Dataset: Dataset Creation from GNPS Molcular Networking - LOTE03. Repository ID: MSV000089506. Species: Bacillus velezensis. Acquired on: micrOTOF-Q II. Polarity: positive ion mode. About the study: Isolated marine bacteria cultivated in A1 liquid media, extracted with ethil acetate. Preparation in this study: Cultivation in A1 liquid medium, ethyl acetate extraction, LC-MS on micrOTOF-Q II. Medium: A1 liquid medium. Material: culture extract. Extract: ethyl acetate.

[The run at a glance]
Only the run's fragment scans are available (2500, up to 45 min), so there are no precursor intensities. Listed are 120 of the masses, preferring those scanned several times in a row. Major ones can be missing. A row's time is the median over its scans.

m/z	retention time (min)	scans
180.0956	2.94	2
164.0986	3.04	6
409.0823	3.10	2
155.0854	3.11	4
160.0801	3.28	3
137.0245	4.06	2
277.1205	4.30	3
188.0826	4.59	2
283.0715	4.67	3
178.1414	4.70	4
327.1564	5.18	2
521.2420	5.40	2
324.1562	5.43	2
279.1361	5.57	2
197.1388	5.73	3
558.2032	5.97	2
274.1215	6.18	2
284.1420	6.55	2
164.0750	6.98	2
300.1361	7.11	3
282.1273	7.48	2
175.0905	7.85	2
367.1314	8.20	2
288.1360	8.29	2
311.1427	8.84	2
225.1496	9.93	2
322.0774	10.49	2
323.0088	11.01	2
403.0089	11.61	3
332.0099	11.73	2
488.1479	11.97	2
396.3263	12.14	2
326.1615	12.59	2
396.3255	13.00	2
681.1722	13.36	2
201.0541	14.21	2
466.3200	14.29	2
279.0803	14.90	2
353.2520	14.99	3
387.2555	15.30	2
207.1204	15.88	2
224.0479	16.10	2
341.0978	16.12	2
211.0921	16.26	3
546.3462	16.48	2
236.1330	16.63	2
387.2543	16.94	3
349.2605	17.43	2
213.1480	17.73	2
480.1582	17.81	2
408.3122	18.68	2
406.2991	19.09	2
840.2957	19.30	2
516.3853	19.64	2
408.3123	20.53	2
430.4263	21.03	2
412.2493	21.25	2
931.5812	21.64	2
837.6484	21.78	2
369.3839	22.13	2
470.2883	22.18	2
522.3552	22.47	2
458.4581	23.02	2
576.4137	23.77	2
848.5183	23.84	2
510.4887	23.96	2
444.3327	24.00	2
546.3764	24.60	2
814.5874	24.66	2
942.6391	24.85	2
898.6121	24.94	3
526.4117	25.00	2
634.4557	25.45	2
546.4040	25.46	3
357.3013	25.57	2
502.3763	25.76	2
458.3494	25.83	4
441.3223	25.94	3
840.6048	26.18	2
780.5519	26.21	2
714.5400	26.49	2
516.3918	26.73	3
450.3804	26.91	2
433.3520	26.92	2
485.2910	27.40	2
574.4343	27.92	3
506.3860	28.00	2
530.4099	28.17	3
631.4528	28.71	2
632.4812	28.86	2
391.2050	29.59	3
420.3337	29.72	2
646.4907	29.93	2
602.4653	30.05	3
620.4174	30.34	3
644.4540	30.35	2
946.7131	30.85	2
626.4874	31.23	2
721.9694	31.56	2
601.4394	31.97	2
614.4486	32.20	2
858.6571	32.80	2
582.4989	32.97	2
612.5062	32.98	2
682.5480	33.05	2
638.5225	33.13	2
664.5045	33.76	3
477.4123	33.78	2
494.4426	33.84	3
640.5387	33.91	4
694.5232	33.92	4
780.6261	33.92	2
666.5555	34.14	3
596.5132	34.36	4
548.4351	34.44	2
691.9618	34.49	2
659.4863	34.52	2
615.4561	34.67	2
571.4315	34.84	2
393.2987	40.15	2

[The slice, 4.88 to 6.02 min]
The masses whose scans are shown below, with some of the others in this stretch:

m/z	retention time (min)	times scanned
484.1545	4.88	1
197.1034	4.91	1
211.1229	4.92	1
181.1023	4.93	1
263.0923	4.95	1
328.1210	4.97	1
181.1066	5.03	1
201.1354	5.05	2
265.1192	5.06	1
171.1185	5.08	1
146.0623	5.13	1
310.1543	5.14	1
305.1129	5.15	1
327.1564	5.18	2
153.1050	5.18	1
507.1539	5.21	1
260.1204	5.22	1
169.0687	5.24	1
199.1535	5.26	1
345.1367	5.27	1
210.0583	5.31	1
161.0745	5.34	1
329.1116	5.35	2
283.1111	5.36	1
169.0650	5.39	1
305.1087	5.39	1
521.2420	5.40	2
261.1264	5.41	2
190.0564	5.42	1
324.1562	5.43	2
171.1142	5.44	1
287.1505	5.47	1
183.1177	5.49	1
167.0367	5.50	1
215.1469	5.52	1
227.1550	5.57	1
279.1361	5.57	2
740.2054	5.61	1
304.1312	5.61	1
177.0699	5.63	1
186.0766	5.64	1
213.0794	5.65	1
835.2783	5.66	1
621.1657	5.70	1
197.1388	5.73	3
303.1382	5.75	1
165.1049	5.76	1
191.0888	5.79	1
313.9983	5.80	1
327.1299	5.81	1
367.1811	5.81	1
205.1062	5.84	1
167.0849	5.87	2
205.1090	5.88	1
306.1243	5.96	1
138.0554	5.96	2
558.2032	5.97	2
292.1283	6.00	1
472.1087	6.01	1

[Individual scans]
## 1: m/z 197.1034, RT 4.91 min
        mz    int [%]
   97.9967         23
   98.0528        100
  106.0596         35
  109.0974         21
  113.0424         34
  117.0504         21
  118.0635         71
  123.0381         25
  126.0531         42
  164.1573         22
Not annotated.

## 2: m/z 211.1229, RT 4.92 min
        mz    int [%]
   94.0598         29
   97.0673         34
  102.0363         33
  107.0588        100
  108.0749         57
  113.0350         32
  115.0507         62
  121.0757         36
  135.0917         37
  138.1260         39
Not annotated.

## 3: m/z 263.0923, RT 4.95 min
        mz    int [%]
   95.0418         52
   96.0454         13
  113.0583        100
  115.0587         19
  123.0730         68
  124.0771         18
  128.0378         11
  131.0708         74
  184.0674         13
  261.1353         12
Best ion formula, uncertain: C14H15O5+.

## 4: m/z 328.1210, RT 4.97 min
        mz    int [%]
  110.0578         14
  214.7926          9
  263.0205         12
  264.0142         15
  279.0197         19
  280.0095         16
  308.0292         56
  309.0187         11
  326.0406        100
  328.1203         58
Unassigned.

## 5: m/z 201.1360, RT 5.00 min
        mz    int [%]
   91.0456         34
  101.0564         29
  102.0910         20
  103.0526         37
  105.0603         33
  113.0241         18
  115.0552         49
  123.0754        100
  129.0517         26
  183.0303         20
Not annotated.

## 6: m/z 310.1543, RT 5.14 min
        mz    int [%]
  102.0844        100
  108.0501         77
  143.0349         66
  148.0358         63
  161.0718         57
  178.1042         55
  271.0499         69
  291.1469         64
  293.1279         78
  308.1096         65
Neutral losses: NH3 to 293.1279.

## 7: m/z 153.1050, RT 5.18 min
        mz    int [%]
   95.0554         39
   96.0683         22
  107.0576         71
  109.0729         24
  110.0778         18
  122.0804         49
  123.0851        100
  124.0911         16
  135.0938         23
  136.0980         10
Neutral losses: H2O to 135.0938.

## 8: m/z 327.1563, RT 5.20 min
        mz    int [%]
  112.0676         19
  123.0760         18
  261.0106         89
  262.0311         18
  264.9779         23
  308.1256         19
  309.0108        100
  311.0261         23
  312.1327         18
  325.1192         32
Unknown.

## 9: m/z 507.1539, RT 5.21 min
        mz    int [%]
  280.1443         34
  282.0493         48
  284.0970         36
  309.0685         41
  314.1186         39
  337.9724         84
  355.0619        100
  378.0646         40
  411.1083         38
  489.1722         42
No confident match or formula.

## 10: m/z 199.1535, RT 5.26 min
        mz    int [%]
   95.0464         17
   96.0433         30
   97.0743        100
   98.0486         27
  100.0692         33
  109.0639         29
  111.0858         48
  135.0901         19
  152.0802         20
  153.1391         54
Not annotated.

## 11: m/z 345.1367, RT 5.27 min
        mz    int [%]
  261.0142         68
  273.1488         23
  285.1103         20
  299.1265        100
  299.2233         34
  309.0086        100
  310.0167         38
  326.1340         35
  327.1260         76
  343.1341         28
Neutral losses: H2O to 327.1260.

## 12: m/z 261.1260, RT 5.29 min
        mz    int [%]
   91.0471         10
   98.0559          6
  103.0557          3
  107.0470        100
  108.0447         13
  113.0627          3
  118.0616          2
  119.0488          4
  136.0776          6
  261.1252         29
The ion is C14H17N2O3+. May be an in-source fragment. Much of the strong signal is not assigned to this ion.

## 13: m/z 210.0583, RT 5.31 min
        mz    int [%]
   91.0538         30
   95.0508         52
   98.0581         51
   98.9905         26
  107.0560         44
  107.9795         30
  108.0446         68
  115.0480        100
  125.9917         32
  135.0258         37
Neutral losses: C2H5NO2 to 135.0258.

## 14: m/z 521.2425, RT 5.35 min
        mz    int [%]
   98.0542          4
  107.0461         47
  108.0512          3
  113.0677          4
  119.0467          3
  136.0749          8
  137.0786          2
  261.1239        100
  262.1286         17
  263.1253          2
The ion is C28H33N4O6+. Likely class: Carboxylic acids and derivatives.
Peak assignments: 261.1239 C14H17N2O3+ | 136.0749 C8H10NO+ | 107.0461 C2H7N2O3+

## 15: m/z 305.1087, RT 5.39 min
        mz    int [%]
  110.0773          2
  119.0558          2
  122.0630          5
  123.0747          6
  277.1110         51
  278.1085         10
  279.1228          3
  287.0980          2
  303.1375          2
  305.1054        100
Neutral losses: CO to 277.1110. Tentative formulas, best first: C14H17N4O2S+ 0.17.

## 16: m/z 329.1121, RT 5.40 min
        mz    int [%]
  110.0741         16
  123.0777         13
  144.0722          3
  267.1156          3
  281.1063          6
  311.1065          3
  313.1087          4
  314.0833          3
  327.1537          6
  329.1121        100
Neutral losses: CH4S to 281.1063.

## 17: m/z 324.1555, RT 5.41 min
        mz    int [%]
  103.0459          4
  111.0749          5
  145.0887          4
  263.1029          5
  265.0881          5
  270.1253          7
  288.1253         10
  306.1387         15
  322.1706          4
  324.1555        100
No annotation.

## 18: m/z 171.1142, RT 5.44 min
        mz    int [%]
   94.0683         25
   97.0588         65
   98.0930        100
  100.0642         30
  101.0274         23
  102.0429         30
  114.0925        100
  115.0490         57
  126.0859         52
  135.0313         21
Ion C8H15N2O2+, likely [M+H]+ of C8H14N2O2; structure open. Much of the strong signal is not assigned to this ion.

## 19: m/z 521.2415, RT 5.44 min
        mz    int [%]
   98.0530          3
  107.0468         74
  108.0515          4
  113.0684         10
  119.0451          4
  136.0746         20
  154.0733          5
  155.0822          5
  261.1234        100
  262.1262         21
The ion is C28H33N4O6+.
Peak assignments: 261.1234 C14H17N2O3+ | 155.0822 C7H11N2O2+ | 136.0746 C6H8N4+• | 119.0451 C3H7N2O3+ | 107.0468 C5H5N3+•

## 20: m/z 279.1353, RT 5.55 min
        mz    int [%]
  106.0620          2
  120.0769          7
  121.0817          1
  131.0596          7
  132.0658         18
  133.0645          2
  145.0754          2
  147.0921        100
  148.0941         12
[M+H]+ of C14H18N2O4, probably alpha-ribazole, Cc1cc2ncn(C3OC(CO)C(O)C3O)c2cc1C. Likely class: Nucleoside and nucleotide analogues.
Chance of each structure for C14H18N2O4 [M+H]+: alpha-ribazole, Cc1cc2ncn(C3OC(CO)C(O)C3O)c2cc1C 0.81 | none of these 0.19
Peak assignments: 147.0921 C9H11N2+ (piece *n1cnc2cc(C)c(C)cc21) | 132.0658 C5H10NO3+ | 131.0596 C8H7N2+

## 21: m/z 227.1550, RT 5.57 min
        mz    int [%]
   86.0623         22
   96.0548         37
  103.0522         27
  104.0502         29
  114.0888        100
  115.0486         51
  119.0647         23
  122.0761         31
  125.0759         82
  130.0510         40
By mass alone: 104.0502 C7H6N+.

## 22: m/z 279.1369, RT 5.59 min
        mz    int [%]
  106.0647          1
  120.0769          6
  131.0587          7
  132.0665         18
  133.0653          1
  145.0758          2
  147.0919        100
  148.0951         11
[M+H]+ of C14H18N2O4, probably alpha-ribazole, Cc1cc2ncn(C3OC(CO)C(O)C3O)c2cc1C. Likely class: Nucleoside and nucleotide analogues.
Chance of each structure for C14H18N2O4 [M+H]+: alpha-ribazole, Cc1cc2ncn(C3OC(CO)C(O)C3O)c2cc1C 0.81 | none of these 0.19
Peak assignments: 147.0919 C9H11N2+ (piece *n1cnc2cc(C)c(C)cc21) | 132.0665 C5H10NO3+

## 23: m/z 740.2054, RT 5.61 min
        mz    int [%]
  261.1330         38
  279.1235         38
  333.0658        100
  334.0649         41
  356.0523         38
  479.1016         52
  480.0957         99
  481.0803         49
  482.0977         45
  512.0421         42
Tentative formulas, best first: C32H38NO19+ 0.25; C36H38NO14S+ 0.10.

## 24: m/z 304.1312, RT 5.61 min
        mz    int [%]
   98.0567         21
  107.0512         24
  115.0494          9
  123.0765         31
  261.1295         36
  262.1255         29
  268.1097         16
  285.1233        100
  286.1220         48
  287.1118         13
Neutral losses: 2 H2O to 268.1097. By mass alone: 115.0494 C4H7N2O2+.

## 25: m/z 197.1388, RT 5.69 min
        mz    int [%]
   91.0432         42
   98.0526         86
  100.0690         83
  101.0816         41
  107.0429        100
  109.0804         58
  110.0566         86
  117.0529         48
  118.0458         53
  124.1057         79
By mass alone: 101.0816 C3H9N4+.

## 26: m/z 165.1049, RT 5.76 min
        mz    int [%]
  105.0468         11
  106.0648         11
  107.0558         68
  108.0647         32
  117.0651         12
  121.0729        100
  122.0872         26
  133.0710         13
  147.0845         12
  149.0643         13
Unknown.

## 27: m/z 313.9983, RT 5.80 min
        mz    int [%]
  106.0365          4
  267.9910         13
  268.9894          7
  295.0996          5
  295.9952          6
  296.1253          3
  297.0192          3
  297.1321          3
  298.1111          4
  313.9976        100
Neutral losses: CH2O2 to 267.9910.

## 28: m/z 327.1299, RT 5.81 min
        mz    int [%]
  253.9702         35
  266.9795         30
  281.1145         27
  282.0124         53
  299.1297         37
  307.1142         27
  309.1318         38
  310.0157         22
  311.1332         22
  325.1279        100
Unknown.

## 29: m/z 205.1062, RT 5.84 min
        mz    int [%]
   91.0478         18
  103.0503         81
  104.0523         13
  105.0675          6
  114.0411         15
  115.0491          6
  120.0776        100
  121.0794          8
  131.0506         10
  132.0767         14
Neutral losses: C3H9NO2 to 114.0411.

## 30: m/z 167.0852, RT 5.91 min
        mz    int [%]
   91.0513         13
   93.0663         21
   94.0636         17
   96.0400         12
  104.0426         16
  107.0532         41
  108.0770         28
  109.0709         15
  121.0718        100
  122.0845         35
Unassigned.

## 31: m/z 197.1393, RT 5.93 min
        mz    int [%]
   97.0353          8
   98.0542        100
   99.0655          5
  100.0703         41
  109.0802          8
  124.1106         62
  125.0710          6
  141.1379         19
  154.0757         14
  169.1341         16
By mass alone: 141.1379 C8H17N2+, 99.0655 C3H7N4+.

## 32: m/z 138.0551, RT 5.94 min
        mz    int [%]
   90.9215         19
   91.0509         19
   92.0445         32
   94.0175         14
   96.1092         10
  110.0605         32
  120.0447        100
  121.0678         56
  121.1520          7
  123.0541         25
The ion is C7H8NO2+. Much of the strong signal is not assigned to this ion.

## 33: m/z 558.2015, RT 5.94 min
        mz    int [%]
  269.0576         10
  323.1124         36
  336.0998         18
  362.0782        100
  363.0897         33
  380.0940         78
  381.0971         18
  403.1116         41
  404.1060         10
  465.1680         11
Best ion formula, uncertain: C28H32NO11+.
Chance of each structure: COc1cccc2c1C(=O)c1c(O)c3c(c(O)c1C2=O)CC(O)(C(=O)CO)CC3OC1CC(N)C(OC)C(C)O1 as [M+H]+ 0.15 | CNC1CC(OC2CC(O)(C(=O)CO)Cc3c(O)c4c(c(O)c32)C(=O)c2c(OC)cccc2C4=O)OC(C)C1O as [M+H]+ 0.06 | Cleistanthin, COc1cc2c(OC3OCC(OC)C(OC)C3O)c3c(c(-c4ccc5c(c4)OCO5)c2cc1OC)C(=O)OC3 as [M+NH4]+ 0.04 | none of these 0.75
Peak assignments: 403.1116 C16H21NO11+• | 362.0782 C21H14O6+• | 336.0998 C20H16O5+• | 323.1124 C16H19O7+

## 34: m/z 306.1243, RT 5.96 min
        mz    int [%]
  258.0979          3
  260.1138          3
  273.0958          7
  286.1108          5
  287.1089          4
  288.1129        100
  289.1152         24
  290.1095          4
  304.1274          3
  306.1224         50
Neutral losses: H2O to 288.1129. Tentative formulas, best first: C18H16N3O2+ 0.47.

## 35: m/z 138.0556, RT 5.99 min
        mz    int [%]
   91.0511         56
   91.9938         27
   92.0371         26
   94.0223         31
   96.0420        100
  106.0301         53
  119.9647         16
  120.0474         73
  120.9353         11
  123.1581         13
Best ion formula, uncertain: C7H8NO2+.

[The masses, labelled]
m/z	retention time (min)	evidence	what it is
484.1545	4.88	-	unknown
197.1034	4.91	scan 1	unknown
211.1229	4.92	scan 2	unknown
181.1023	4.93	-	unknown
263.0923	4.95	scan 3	tentatively C14H15O5+
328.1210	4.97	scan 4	unknown
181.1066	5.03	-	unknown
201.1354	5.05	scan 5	unknown
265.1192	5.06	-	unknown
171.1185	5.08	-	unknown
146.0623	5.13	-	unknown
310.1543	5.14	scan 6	unknown
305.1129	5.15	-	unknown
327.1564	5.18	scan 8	unknown
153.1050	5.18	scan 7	unknown
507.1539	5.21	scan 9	unknown
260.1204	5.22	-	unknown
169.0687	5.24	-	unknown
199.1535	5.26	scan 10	unknown
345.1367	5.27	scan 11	unknown
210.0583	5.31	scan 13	unknown
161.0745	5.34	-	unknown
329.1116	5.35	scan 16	unknown
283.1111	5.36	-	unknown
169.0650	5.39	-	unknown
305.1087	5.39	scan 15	unknown
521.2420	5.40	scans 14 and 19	C28H33N4O6+
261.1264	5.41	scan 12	probably C14H17N2O3+ (the spectrum may be mixed)
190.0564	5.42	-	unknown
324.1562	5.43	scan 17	unknown
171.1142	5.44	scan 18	probably C8H14N2O2 [M+H]+ (the spectrum may be mixed)
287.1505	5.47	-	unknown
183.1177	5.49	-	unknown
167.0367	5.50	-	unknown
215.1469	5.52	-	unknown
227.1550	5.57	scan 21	unknown
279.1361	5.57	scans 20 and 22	likely alpha-ribazole, C14H18N2O4 [M+H]+
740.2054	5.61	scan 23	unknown
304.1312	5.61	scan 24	unknown
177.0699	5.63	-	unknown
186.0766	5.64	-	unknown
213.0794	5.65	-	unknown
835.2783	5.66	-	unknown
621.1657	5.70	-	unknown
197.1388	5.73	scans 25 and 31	unknown
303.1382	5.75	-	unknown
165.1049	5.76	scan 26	unknown
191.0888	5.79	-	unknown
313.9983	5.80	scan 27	unknown
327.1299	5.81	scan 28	unknown
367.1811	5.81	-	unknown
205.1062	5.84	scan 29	unknown
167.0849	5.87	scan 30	unknown
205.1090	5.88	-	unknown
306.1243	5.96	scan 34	unknown
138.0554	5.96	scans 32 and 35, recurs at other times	probably C7H8NO2+ (the spectrum may be mixed) (perhaps background, or a peak's tail)
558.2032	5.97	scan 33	tentatively C28H32NO11+
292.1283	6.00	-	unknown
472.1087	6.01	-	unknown